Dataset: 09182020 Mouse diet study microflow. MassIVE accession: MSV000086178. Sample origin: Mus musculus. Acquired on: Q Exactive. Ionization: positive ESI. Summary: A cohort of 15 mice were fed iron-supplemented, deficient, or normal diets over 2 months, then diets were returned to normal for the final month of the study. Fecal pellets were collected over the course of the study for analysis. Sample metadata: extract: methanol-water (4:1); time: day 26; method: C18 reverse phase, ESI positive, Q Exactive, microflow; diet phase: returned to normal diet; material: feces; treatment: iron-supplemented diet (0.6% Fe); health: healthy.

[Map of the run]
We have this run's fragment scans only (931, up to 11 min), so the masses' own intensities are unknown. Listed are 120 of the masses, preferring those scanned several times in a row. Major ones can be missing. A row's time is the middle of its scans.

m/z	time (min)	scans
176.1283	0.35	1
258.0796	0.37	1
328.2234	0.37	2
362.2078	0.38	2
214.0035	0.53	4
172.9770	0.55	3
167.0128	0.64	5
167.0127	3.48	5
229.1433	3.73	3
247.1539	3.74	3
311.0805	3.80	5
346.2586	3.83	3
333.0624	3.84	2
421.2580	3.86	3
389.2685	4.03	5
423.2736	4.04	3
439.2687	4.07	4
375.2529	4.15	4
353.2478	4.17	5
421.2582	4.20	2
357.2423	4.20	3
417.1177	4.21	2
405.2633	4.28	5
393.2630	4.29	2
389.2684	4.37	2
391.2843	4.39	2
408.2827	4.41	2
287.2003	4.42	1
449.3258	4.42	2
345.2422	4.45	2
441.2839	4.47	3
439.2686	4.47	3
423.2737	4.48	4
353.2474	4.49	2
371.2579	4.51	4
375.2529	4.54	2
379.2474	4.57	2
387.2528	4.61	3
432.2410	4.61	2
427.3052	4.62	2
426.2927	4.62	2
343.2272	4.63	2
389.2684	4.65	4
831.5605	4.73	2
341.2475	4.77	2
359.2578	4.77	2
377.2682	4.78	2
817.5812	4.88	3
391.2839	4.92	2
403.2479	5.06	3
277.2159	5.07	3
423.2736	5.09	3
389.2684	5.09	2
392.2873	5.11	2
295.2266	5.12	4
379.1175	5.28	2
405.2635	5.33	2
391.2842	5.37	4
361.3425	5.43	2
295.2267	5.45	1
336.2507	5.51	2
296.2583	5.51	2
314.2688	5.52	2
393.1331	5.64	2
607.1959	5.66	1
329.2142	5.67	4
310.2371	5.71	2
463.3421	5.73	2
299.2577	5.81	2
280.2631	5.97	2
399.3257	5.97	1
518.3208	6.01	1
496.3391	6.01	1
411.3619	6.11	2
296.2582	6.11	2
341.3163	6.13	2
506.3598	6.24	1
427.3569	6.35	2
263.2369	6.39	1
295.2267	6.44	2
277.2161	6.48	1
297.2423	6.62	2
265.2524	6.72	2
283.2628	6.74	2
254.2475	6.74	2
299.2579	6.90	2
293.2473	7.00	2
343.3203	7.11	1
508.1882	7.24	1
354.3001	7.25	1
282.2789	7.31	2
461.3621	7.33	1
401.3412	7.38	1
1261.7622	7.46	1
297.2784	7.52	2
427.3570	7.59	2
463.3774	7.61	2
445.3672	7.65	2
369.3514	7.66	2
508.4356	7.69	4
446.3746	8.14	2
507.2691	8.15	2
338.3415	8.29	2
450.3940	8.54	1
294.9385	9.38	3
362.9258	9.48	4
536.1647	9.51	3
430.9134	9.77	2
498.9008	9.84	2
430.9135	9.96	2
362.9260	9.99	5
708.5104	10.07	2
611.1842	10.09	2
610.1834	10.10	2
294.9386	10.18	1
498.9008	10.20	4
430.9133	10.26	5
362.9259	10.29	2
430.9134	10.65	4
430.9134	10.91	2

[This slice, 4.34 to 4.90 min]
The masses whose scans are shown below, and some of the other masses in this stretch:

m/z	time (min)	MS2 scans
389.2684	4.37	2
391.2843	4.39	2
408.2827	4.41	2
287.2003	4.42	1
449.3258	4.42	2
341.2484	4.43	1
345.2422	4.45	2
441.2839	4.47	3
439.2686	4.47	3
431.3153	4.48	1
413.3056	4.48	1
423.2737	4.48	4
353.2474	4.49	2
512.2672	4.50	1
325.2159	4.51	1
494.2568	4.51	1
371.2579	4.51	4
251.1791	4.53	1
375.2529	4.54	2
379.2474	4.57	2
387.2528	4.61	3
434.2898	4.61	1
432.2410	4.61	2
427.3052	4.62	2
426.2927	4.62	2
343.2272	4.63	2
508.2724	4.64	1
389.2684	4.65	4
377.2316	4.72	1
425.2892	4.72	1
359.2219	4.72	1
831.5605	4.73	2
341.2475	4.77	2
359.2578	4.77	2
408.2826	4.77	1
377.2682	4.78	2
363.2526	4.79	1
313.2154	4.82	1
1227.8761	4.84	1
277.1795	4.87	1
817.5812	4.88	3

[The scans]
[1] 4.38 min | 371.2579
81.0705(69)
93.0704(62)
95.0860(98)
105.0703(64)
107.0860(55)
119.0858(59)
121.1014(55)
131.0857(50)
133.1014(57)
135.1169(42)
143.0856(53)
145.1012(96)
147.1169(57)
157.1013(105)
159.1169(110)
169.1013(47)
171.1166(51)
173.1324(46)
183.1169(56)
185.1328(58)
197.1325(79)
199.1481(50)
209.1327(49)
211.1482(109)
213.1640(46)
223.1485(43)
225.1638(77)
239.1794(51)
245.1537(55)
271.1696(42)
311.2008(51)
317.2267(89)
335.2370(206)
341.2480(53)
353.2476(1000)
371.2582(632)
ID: Ion formula C24H35O3+; adduct and structure open. Class: Steroids and steroid derivatives. May be an in-source fragment.
Peak assignments:
  m/z 371.2582 precursor
  m/z 353.2476 C24H33O2+
  m/z 341.2480 C23H33O2+
  m/z 335.2370 C24H31O+
  m/z 317.2267 C24H29+
  m/z 311.2008 C21H27O2+
  m/z 271.1696 C18H23O2+
  m/z 245.1537 C16H21O2+
  m/z 239.1794 C18H23+
  m/z 225.1638 C17H21+
  m/z 223.1485 C17H19+
  m/z 213.1640 C16H21+
  m/z 211.1482 C16H19+
  m/z 209.1327 C16H17+
  m/z 199.1481 C15H19+
  m/z 197.1325 C15H17+
  m/z 185.1328 C14H17+
  m/z 183.1169 C14H15+
  m/z 173.1324 C13H17+
  m/z 171.1166 C13H15+
  m/z 169.1013 C13H13+
  m/z 159.1169 C12H15+
  m/z 157.1013 C12H13+
  m/z 147.1169 C11H15+
  m/z 145.1012 C11H13+
  m/z 143.0856 C11H11+
  m/z 135.1169 C10H15+
  m/z 131.0857 C10H11+
  m/z 119.0858 C9H11+
  m/z 107.0860 C8H11+
  m/z 105.0703 C8H9+
  m/z 95.0860 C7H11+
  m/z 93.0704 C7H9+
  m/z 81.0705 C6H9+

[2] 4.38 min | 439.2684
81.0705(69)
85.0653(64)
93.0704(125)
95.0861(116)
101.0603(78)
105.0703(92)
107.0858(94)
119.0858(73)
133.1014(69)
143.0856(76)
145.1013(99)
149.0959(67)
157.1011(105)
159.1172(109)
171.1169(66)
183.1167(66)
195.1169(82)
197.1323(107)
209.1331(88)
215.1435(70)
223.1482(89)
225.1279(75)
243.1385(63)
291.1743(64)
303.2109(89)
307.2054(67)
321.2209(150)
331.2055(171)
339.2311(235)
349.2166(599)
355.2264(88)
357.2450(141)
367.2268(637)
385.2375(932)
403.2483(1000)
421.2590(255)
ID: C24H39O7+; most likely C24H38O7 as [M+H]+. No structure assigned.
Peak assignments:
  m/z 421.2590 C24H37O6+
  m/z 403.2483 C24H35O5+
  m/z 385.2375 C24H33O4+
  m/z 367.2268 C24H31O3+
  m/z 355.2264 C23H31O3+
  m/z 349.2166 C24H29O2+
  m/z 321.2209 C23H29O+
  m/z 307.2054 C22H27O+
  m/z 303.2109 C23H27+
  m/z 291.1743 C21H23O+
  m/z 225.1279 C16H17O+
  m/z 223.1482 C17H19+
  m/z 215.1435 C15H19O+
  m/z 209.1331 C16H17+
  m/z 197.1323 C15H17+
  m/z 195.1169 C15H15+
  m/z 183.1167 C14H15+
  m/z 171.1169 C13H15+
  m/z 159.1172 C12H15+
  m/z 157.1011 C12H13+
  m/z 149.0959 C10H13O+
  m/z 145.1013 C11H13+
  m/z 143.0856 C11H11+
  m/z 119.0858 C9H11+
  m/z 107.0858 C8H11+
  m/z 105.0703 C8H9+
  m/z 101.0603 C5H9O2+
  m/z 95.0861 C7H11+
  m/z 93.0704 C7H9+
  m/z 85.0653 C5H9O+
  m/z 81.0705 C6H9+

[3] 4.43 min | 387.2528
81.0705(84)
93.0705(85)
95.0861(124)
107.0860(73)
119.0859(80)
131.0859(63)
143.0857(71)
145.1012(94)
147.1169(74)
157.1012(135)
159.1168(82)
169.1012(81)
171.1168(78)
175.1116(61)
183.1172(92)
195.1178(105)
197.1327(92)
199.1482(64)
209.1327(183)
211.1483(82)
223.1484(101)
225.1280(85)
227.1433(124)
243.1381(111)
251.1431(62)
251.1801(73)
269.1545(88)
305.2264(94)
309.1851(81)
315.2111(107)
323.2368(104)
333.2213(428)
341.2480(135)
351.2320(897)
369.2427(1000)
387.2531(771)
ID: Ion formula C24H35O4+; adduct and structure open. Class: Steroids and steroid derivatives.
Peak assignments:
  m/z 387.2531 precursor
  m/z 369.2427 C24H33O3+
  m/z 351.2320 C24H31O2+
  m/z 341.2480 C23H33O2+
  m/z 333.2213 C24H29O+
  m/z 323.2368 C23H31O+
  m/z 315.2111 C24H27+
  m/z 309.1851 C21H25O2+
  m/z 305.2264 C23H29+
  m/z 269.1545 C18H21O2+
  m/z 251.1801 C19H23+
  m/z 243.1381 C16H19O2+
  m/z 227.1433 C16H19O+
  m/z 225.1280 C16H17O+
  m/z 223.1484 C17H19+
  m/z 211.1483 C16H19+
  m/z 209.1327 C16H17+
  m/z 199.1482 C15H19+
  m/z 197.1327 C15H17+
  m/z 195.1178 C15H15+
  m/z 183.1172 C14H15+
  m/z 175.1116 C12H15O+
  m/z 171.1168 C13H15+
  m/z 169.1012 C13H13+
  m/z 159.1168 C12H15+
  m/z 157.1012 C12H13+
  m/z 147.1169 C11H15+
  m/z 145.1012 C11H13+
  m/z 143.0857 C11H11+
  m/z 131.0859 C10H11+
  m/z 119.0859 C9H11+
  m/z 107.0860 C8H11+
  m/z 95.0861 C7H11+
  m/z 93.0705 C7H9+
  m/z 81.0705 C6H9+

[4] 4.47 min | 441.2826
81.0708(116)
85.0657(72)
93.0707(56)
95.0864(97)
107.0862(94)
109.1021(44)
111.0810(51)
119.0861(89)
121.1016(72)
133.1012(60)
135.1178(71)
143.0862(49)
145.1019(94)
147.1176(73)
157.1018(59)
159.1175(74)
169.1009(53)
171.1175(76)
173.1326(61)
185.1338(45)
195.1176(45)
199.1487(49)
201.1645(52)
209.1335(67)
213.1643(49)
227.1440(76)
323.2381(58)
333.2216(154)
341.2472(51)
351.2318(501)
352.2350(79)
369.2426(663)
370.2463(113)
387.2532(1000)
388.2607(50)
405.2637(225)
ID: C24H41O7+; most likely C24H40O7 as [M+H]+. No structure assigned. Class: Steroids and steroid derivatives.
Peak assignments:
  m/z 405.2637 C24H37O5+
  m/z 387.2532 C24H35O4+
  m/z 369.2426 C24H33O3+
  m/z 351.2318 C24H31O2+
  m/z 341.2472 C23H33O2+
  m/z 323.2381 C23H31O+
  m/z 227.1440 C16H19O+
  m/z 213.1643 C16H21+
  m/z 209.1335 C16H17+
  m/z 201.1645 C15H21+
  m/z 199.1487 C15H19+
  m/z 195.1176 C15H15+
  m/z 173.1326 C13H17+
  m/z 171.1175 C13H15+
  m/z 169.1009 C13H13+
  m/z 159.1175 C12H15+
  m/z 157.1018 C12H13+
  m/z 147.1176 C11H15+
  m/z 145.1019 C11H13+
  m/z 143.0862 C11H11+
  m/z 135.1178 C10H15+
  m/z 119.0861 C9H11+
  m/z 111.0810 C7H11O+
  m/z 109.1021 C8H13+
  m/z 107.0862 C8H11+
  m/z 95.0864 C7H11+
  m/z 93.0707 C7H9+
  m/z 85.0657 C5H9O+
  m/z 81.0708 C6H9+
Ranked candidates for C24H40O7 [M+H]+:
  5% CC(CCC(=O)O)C1CCC2C3C(O)CC4CC(O)CC(O)(O)C4(C)C3CC(O)C12C
  5% CC(CCC(=O)O)C1CCC2C3C(O)C(O)C4CC(O)C(O)CC4(C)C3CC(O)C12C (in silico)
  4% CC(CCC(=O)O)C1CCC2C3C(CC(O)C12C)C1(C)CCC(O)(O)CC1CC3(O)O
  86% none of these

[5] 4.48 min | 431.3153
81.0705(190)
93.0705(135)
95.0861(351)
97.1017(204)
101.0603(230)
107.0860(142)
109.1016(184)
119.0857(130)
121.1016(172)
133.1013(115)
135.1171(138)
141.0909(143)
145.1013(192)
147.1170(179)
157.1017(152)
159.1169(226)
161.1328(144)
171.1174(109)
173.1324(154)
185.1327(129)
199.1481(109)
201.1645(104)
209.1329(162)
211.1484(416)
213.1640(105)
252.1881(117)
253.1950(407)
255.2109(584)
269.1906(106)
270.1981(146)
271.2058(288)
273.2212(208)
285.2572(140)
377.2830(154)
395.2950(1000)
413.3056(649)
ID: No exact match. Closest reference: 5beta-Bufol, CC(CCCC(C)(O)CO)C1CCC2C3C(O)CC4CC(O)CCC4(C)C3CC(O)C12C ([M+H-2H2O]+ 417.3363), shifted by +13.9793 (+O -H2). 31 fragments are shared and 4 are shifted. That gives C27H43O4+. Treat the relationship as a lead only.
Peak assignments:
  m/z 413.3056 C27H41O3+
  m/z 395.2950 C27H39O2+
  m/z 273.2212 C19H29O+
  m/z 271.2058 C19H27O+
  m/z 270.1981 C19H26O+•
  m/z 269.1906 C19H25O+
  m/z 255.2109 C19H27+
  m/z 253.1950 C19H25+
  m/z 213.1640 C16H21+
  m/z 211.1484 C16H19+
  m/z 201.1645 C15H21+
  m/z 199.1481 C15H19+
  m/z 185.1327 C14H17+
  m/z 173.1324 C13H17+
  m/z 171.1174 C13H15+
  m/z 161.1328 C12H17+
  m/z 159.1169 C12H15+
  m/z 157.1017 C12H13+
  m/z 147.1170 C11H15+
  m/z 145.1013 C11H13+
  m/z 135.1171 C10H15+
  m/z 119.0857 C9H11+
  m/z 109.1016 C8H13+
  m/z 107.0860 C8H11+
  m/z 95.0861 C7H11+

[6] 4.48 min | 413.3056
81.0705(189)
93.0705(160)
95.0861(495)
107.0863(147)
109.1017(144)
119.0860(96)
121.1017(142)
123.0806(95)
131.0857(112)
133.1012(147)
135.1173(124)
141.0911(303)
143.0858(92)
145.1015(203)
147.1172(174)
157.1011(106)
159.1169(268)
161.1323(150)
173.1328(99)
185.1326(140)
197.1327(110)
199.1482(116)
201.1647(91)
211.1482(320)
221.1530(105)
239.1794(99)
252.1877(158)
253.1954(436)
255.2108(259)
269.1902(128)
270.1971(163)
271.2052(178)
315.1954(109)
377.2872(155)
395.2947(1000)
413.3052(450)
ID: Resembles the [M+H-2H2O]+ spectrum of Anhydroscymnol (CC(CCC1OCC1CO)C1CCC2C3C(O)CC4CC(O)CCC4(C)C3CC(O)C12C, m/z 415.3207); the precursor differs by -H2. 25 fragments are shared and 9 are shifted. That gives C27H41O3+. The link is tentative.
Peak assignments:
  m/z 413.3052 precursor
  m/z 395.2947 C27H39O2+
  m/z 271.2052 C19H27O+
  m/z 269.1902 C19H25O+
  m/z 255.2108 C19H27+
  m/z 253.1954 C19H25+
  m/z 252.1877 C19H24+•
  m/z 239.1794 C18H23+
  m/z 211.1482 C16H19+
  m/z 201.1647 C15H21+
  m/z 199.1482 C15H19+
  m/z 197.1327 C15H17+
  m/z 185.1326 C14H17+
  m/z 173.1328 C13H17+
  m/z 161.1323 C12H17+
  m/z 159.1169 C12H15+
  m/z 157.1011 C12H13+
  m/z 147.1172 C11H15+
  m/z 145.1015 C11H13+
  m/z 143.0858 C11H11+
  m/z 141.0911 C8H13O2+
  m/z 135.1173 C10H15+
  m/z 131.0857 C10H11+
  m/z 119.0860 C9H11+
  m/z 109.1017 C8H13+
  m/z 107.0863 C8H11+

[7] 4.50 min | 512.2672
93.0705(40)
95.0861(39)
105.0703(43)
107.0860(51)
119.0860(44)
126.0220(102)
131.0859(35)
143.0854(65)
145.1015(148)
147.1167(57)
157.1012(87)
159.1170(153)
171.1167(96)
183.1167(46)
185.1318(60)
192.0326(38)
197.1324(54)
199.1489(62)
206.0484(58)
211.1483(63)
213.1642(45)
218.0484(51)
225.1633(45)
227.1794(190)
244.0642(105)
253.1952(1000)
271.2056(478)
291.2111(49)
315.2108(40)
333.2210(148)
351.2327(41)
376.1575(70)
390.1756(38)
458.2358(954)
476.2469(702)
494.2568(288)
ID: Tentative composition C26H42NO7S+. Class: Steroids and steroid derivatives.
Peak assignments:
  m/z 494.2568 C26H40NO6S+
  m/z 476.2469 C26H38NO5S+
  m/z 458.2358 C26H36NO4S+
  m/z 351.2327 C24H31O2+
  m/z 333.2210 C24H29O+
  m/z 315.2108 C24H27+
  m/z 271.2056 C19H27O+
  m/z 253.1952 C19H25+
  m/z 244.0642 C10H14NO4S+
  m/z 227.1794 C17H23+
  m/z 225.1633 C17H21+
  m/z 218.0484 C8H12NO4S+
  m/z 213.1642 C16H21+
  m/z 211.1483 C16H19+
  m/z 206.0484 C7H12NO4S+
  m/z 199.1489 C15H19+
  m/z 197.1324 C15H17+
  m/z 185.1318 C14H17+
  m/z 183.1167 C14H15+
  m/z 171.1167 C13H15+
  m/z 159.1170 C12H15+
  m/z 157.1012 C12H13+
  m/z 147.1167 C11H15+
  m/z 145.1015 C11H13+
  m/z 143.0854 C11H11+
  m/z 126.0220 C2H8NO3S+
  m/z 119.0860 C9H11+
  m/z 107.0860 C8H11+
  m/z 105.0703 C8H9+

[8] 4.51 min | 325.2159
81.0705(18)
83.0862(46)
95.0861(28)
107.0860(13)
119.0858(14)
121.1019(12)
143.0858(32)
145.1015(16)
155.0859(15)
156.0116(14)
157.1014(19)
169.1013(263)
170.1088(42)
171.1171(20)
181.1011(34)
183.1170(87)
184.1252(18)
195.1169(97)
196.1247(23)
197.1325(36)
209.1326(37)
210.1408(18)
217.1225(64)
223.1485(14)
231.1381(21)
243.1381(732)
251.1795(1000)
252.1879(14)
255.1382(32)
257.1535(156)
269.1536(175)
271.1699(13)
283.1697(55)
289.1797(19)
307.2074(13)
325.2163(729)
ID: Ion formula C22H29O2+; adduct and structure open.
Peak assignments:
  m/z 325.2163 precursor
  m/z 283.1697 C19H23O2+
  m/z 269.1536 C18H21O2+
  m/z 257.1535 C17H21O2+
  m/z 251.1795 C19H23+
  m/z 243.1381 C16H19O2+
  m/z 217.1225 C14H17O2+
  m/z 195.1169 C15H15+
  m/z 183.1170 C14H15+
  m/z 169.1013 C13H13+
  m/z 83.0862 C6H11+

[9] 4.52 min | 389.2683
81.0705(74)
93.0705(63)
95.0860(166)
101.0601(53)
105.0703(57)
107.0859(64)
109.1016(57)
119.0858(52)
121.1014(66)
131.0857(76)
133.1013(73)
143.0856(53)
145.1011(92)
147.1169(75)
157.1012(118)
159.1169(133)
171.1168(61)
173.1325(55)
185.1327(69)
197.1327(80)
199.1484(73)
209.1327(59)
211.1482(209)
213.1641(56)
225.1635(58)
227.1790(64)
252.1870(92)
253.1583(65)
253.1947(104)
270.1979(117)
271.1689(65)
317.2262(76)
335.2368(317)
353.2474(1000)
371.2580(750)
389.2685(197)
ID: Ion formula C24H37O4+; adduct and structure open.
Peak assignments:
  m/z 389.2685 precursor
  m/z 371.2580 C24H35O3+
  m/z 353.2474 C24H33O2+
  m/z 335.2368 C24H31O+
  m/z 317.2262 C24H29+
  m/z 271.1689 C18H23O2+
  m/z 270.1979 C19H26O+•
  m/z 253.1947 C19H25+
  m/z 227.1790 C17H23+
  m/z 225.1635 C17H21+
  m/z 213.1641 C16H21+
  m/z 211.1482 C16H19+
  m/z 209.1327 C16H17+
  m/z 199.1484 C15H19+
  m/z 197.1327 C15H17+
  m/z 185.1327 C14H17+
  m/z 173.1325 C13H17+
  m/z 171.1168 C13H15+
  m/z 159.1169 C12H15+
  m/z 157.1012 C12H13+
  m/z 147.1169 C11H15+
  m/z 145.1011 C11H13+
  m/z 143.0856 C11H11+
  m/z 131.0857 C10H11+
  m/z 119.0858 C9H11+
  m/z 109.1016 C8H13+
  m/z 107.0859 C8H11+
  m/z 105.0703 C8H9+
  m/z 101.0601 C5H9O2+
  m/z 95.0860 C7H11+
  m/z 93.0705 C7H9+
  m/z 81.0705 C6H9+

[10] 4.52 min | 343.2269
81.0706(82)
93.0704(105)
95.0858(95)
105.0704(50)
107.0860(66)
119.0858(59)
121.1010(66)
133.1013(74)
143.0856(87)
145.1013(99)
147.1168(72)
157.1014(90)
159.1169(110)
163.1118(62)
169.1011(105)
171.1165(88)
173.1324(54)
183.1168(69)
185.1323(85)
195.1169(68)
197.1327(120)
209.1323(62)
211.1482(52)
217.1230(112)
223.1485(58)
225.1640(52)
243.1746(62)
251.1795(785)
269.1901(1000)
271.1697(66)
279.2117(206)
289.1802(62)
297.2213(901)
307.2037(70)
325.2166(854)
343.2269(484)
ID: Ion formula C22H31O3+; adduct and structure open.
Peak assignments:
  m/z 343.2269 precursor
  m/z 325.2166 C22H29O2+
  m/z 297.2213 C21H29O+
  m/z 289.1802 C18H25O3+
  m/z 279.2117 C21H27+
  m/z 271.1697 C18H23O2+
  m/z 269.1901 C19H25O+
  m/z 251.1795 C19H23+
  m/z 243.1746 C17H23O+
  m/z 225.1640 C17H21+
  m/z 223.1485 C17H19+
  m/z 217.1230 C14H17O2+
  m/z 211.1482 C16H19+
  m/z 209.1323 C16H17+
  m/z 197.1327 C15H17+
  m/z 195.1169 C15H15+
  m/z 185.1323 C14H17+
  m/z 183.1168 C14H15+
  m/z 173.1324 C13H17+
  m/z 171.1165 C13H15+
  m/z 169.1011 C13H13+
  m/z 163.1118 C11H15O+
  m/z 159.1169 C12H15+
  m/z 157.1014 C12H13+
  m/z 147.1168 C11H15+
  m/z 145.1013 C11H13+
  m/z 143.0856 C11H11+
  m/z 119.0858 C9H11+
  m/z 107.0860 C8H11+
  m/z 105.0704 C8H9+
  m/z 95.0858 C7H11+
  m/z 93.0704 C7H9+
  m/z 81.0706 C6H9+

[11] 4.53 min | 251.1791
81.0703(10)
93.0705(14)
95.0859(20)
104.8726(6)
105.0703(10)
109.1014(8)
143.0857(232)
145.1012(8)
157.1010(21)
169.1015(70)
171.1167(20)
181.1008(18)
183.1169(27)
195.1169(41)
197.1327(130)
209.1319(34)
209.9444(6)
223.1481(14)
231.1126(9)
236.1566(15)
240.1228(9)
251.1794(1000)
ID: Ion formula C19H23+; adduct and structure open.
Peak assignments:
  m/z 251.1794 precursor
  m/z 223.1481 C17H19+
  m/z 209.1319 C16H17+
  m/z 197.1327 C15H17+
  m/z 195.1169 C15H15+
  m/z 183.1169 C14H15+
  m/z 181.1008 C14H13+
  m/z 171.1167 C13H15+
  m/z 169.1015 C13H13+
  m/z 157.1010 C12H13+
  m/z 143.0857 C11H11+
  m/z 105.0703 C8H9+
  m/z 95.0859 C7H11+
  m/z 93.0705 C7H9+
  m/z 81.0703 C6H9+

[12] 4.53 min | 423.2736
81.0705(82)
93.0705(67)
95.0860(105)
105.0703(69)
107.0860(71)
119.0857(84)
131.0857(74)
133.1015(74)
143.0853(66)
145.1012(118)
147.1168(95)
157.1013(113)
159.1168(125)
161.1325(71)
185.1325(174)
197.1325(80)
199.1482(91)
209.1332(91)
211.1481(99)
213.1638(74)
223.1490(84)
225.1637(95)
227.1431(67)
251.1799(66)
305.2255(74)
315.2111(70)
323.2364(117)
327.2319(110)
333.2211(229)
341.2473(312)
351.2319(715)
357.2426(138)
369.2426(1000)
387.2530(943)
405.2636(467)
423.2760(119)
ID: Elutes with scan 4, and the two masses fit one molecule, C24H40O7, as [M+H]+ there and [M+H-H2O]+ here. That would make the ion C24H39O6+.
Peak assignments:
  m/z 423.2760 precursor
  m/z 405.2636 C24H37O5+
  m/z 387.2530 C24H35O4+
  m/z 369.2426 C24H33O3+
  m/z 351.2319 C24H31O2+
  m/z 341.2473 C23H33O2+
  m/z 333.2211 C24H29O+
  m/z 227.1431 C16H19O+
  m/z 223.1490 C17H19+
  m/z 211.1481 C16H19+
  m/z 209.1332 C16H17+
  m/z 199.1482 C15H19+
  m/z 197.1325 C15H17+
  m/z 185.1325 C14H17+
  m/z 161.1325 C12H17+
  m/z 159.1168 C12H15+
  m/z 157.1013 C12H13+
  m/z 147.1168 C11H15+
  m/z 145.1012 C11H13+
  m/z 143.0853 C11H11+
  m/z 131.0857 C10H11+
  m/z 119.0857 C9H11+
  m/z 107.0860 C8H11+
  m/z 105.0703 C8H9+
  m/z 95.0860 C7H11+
  m/z 93.0705 C7H9+

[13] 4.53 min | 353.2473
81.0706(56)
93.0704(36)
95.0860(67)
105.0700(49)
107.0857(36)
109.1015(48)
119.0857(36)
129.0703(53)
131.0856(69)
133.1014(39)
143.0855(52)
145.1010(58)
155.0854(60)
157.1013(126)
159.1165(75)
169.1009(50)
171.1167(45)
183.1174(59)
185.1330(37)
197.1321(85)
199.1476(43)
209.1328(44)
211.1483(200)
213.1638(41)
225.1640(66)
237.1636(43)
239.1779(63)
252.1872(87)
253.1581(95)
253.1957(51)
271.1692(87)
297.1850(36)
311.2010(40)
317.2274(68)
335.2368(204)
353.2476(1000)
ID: Ion formula C24H33O2+; adduct and structure open. Class: Steroids and steroid derivatives. May be an in-source fragment.
Peak assignments:
  m/z 353.2476 precursor
  m/z 335.2368 C24H31O+
  m/z 317.2274 C24H29+
  m/z 311.2010 C21H27O2+
  m/z 297.1850 C20H25O2+
  m/z 271.1692 C18H23O2+
  m/z 253.1957 C19H25+
  m/z 252.1872 C19H24+•
  m/z 237.1636 C18H21+
  m/z 225.1640 C17H21+
  m/z 213.1638 C16H21+
  m/z 211.1483 C16H19+
  m/z 209.1328 C16H17+
  m/z 199.1476 C15H19+
  m/z 197.1321 C15H17+
  m/z 185.1330 C14H17+
  m/z 183.1174 C14H15+
  m/z 171.1167 C13H15+
  m/z 169.1009 C13H13+
  m/z 159.1165 C12H15+
  m/z 157.1013 C12H13+
  m/z 155.0854 C12H11+
  m/z 145.1010 C11H13+
  m/z 143.0855 C11H11+
  m/z 131.0856 C10H11+
  m/z 129.0703 C10H9+
  m/z 119.0857 C9H11+
  m/z 109.1015 C8H13+
  m/z 107.0857 C8H11+
  m/z 105.0700 C8H9+
  m/z 95.0860 C7H11+
  m/z 93.0704 C7H9+
  m/z 81.0706 C6H9+

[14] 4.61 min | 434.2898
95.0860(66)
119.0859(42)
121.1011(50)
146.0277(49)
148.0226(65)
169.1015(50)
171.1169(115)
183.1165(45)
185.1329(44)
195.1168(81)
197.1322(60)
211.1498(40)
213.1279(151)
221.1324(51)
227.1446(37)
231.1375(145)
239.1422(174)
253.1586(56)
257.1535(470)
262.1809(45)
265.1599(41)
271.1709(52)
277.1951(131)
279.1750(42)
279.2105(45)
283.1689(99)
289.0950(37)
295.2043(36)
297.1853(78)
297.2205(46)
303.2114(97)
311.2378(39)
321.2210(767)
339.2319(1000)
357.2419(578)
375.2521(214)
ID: C25H40NO5+; most likely C25H36O5 as [M+NH4]+. No structure assigned.
Peak assignments:
  m/z 339.2319 C23H31O2+
  m/z 321.2210 C23H29O+
  m/z 303.2114 C23H27+
  m/z 262.1809 C16H24NO2+
  m/z 257.1535 C17H21O2+
  m/z 231.1375 C15H19O2+
  m/z 221.1324 C17H17+
  m/z 213.1279 C15H17O+
  m/z 197.1322 C15H17+
  m/z 195.1168 C15H15+
  m/z 185.1329 C14H17+
  m/z 183.1165 C14H15+
  m/z 171.1169 C13H15+
  m/z 169.1015 C13H13+
  m/z 119.0859 C9H11+
  m/z 95.0860 C7H11+

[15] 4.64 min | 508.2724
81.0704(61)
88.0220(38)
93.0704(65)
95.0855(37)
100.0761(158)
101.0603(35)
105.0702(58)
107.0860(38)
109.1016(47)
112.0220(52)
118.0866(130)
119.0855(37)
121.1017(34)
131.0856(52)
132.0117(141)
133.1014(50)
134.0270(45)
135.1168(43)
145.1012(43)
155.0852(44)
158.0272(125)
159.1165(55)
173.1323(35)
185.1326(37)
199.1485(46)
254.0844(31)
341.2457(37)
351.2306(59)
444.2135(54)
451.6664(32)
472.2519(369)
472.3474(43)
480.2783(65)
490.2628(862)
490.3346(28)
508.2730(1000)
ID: The ion is best explained as C27H42NO6S+.
Peak assignments:
  m/z 508.2730 precursor
  m/z 490.2628 C27H40NO5S+
  m/z 480.2783 C26H42NO5S+
  m/z 472.2519 C27H38NO4S+
  m/z 199.1485 C15H19+
  m/z 185.1326 C14H17+
  m/z 173.1323 C13H17+
  m/z 159.1165 C12H15+
  m/z 158.0272 C6H8NO2S+
  m/z 155.0852 C12H11+
  m/z 145.1012 C11H13+
  m/z 135.1168 C10H15+
  m/z 134.0270 C4H8NO2S+
  m/z 132.0117 C4H6NO2S+
  m/z 131.0856 C10H11+
  m/z 119.0855 C9H11+
  m/z 118.0866 C5H12NO2+
  m/z 112.0220 C5H6NS+
  m/z 109.1016 C8H13+
  m/z 107.0860 C8H11+
  m/z 105.0702 C8H9+
  m/z 101.0603 C5H9O2+
  m/z 100.0761 C5H10NO+
  m/z 95.0855 C7H11+
  m/z 93.0704 C7H9+
  m/z 88.0220 C3H6NS+
  m/z 81.0704 C6H9+

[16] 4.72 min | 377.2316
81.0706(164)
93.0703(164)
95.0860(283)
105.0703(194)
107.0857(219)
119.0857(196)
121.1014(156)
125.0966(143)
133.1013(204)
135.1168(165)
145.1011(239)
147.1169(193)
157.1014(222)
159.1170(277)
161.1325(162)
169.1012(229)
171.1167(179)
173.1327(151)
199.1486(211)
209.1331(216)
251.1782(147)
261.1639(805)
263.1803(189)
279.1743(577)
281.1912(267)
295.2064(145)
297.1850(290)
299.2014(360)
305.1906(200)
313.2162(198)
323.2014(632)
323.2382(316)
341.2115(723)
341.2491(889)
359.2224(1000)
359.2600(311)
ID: Ion formula C22H33O5+; adduct and structure open.
Peak assignments:
  m/z 359.2224 C22H31O4+
  m/z 341.2115 C22H29O3+
  m/z 323.2014 C22H27O2+
  m/z 313.2162 C21H29O2+
  m/z 305.1906 C22H25O+
  m/z 299.2014 C20H27O2+
  m/z 297.1850 C20H25O2+
  m/z 295.2064 C21H27O+
  m/z 281.1912 C20H25O+
  m/z 279.1743 C20H23O+
  m/z 263.1803 C20H23+
  m/z 261.1639 C20H21+
  m/z 199.1486 C15H19+
  m/z 173.1327 C13H17+
  m/z 171.1167 C13H15+
  m/z 169.1012 C13H13+
  m/z 161.1325 C12H17+
  m/z 159.1170 C12H15+
  m/z 157.1014 C12H13+
  m/z 147.1169 C11H15+
  m/z 145.1011 C11H13+
  m/z 135.1168 C10H15+
  m/z 125.0966 C8H13O+
  m/z 119.0857 C9H11+
  m/z 107.0857 C8H11+
  m/z 105.0703 C8H9+
  m/z 95.0860 C7H11+
  m/z 93.0703 C7H9+
  m/z 81.0706 C6H9+

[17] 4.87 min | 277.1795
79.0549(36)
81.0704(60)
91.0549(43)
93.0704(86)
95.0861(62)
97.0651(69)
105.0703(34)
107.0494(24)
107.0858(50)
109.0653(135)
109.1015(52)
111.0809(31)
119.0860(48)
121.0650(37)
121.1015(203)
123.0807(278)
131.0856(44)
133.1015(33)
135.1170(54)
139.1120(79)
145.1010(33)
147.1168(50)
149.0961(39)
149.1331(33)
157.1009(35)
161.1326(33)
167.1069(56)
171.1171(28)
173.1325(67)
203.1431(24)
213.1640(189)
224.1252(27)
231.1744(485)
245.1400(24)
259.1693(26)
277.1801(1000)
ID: Ion formula C17H25O3+; adduct and structure open.
Peak assignments:
  m/z 277.1801 precursor
  m/z 259.1693 C17H23O2+
  m/z 231.1744 C16H23O+
  m/z 213.1640 C16H21+
  m/z 203.1431 C14H19O+
  m/z 173.1325 C13H17+
  m/z 171.1171 C13H15+
  m/z 167.1069 C10H15O2+
  m/z 161.1326 C12H17+
  m/z 157.1009 C12H13+
  m/z 149.1331 C11H17+
  m/z 149.0961 C10H13O+
  m/z 147.1168 C11H15+
  m/z 145.1010 C11H13+
  m/z 139.1120 C9H15O+
  m/z 135.1170 C10H15+
  m/z 131.0856 C10H11+
  m/z 123.0807 C8H11O+
  m/z 121.0650 C8H9O+
  m/z 119.0860 C9H11+
  m/z 111.0809 C7H11O+
  m/z 109.1015 C8H13+
  m/z 109.0653 C7H9O+
  m/z 107.0858 C8H11+
  m/z 107.0494 C7H7O+
  m/z 105.0703 C8H9+
  m/z 97.0651 C6H9O+
  m/z 95.0861 C7H11+
  m/z 93.0704 C7H9+
  m/z 91.0549 C7H7+
  m/z 81.0704 C6H9+
  m/z 79.0549 C6H7+
Ranked candidates for C17H24O3 [M+H]+:
  44% 13-Keto-8(14)-Podocarpen-18-oic acid, CC1(C(=O)O)CCCC2(C)C3CCC(=O)C=C3CCC12
  56% none of these

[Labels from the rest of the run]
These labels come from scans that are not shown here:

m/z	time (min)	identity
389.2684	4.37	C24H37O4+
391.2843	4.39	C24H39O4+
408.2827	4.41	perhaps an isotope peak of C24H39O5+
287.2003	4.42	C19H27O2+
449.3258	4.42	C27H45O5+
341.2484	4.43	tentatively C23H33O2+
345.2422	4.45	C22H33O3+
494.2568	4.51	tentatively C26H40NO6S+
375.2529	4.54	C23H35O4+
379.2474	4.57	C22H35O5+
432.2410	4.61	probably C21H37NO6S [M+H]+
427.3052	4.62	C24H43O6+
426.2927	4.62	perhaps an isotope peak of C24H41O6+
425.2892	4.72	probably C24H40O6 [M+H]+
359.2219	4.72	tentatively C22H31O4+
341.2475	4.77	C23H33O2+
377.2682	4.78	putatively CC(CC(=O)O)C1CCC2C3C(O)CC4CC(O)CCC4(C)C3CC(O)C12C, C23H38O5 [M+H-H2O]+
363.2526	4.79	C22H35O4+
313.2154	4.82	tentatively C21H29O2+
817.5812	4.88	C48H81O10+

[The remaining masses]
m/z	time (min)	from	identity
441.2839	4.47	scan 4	probably C24H40O7 [M+H]+
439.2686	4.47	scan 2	probably C24H38O7 [M+H]+
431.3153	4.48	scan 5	C27H43O4+
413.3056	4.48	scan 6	C27H41O3+
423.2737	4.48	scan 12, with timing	probably [M+H-H2O]+ of the molecule that gives 441.2839 (C24H40O7)
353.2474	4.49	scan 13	C24H33O2+
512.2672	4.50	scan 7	tentatively C26H42NO7S+
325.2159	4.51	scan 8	C22H29O2+
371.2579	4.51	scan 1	C24H35O3+
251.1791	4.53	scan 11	C19H23+
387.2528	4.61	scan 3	C24H35O4+
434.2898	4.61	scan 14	probably C25H36O5 [M+NH4]+
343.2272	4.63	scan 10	C22H31O3+
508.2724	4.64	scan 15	C27H42NO6S+
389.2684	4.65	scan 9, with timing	probably [M+H-2H2O]+ of the molecule that gives 425.2892 (C24H40O6)
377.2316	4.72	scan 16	C22H33O5+
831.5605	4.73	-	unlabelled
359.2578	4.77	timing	probably [M+H-2H2O]+ of the molecule that gives 377.2682 (C23H38O5)
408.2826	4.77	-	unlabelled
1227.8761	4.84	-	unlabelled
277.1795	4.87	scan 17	C17H25O3+

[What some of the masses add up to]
- At 4.47 min, 2 masses probably come from one molecule, C24H40O7: 441.2839 [M+H]+ and 423.2737 [M+H-H2O]+.
- At 4.72 min, 2 masses probably come from one molecule, C24H40O6: 425.2892 [M+H]+ and 389.2684 [M+H-2H2O]+.
- At 4.78 min, 2 masses probably come from one molecule, putatively CC(CC(=O)O)C1CCC2C3C(O)CC4CC(O)CCC4(C)C3CC(O)C12C (C23H38O5): 377.2682 [M+H-H2O]+ and 359.2578 [M+H-2H2O]+.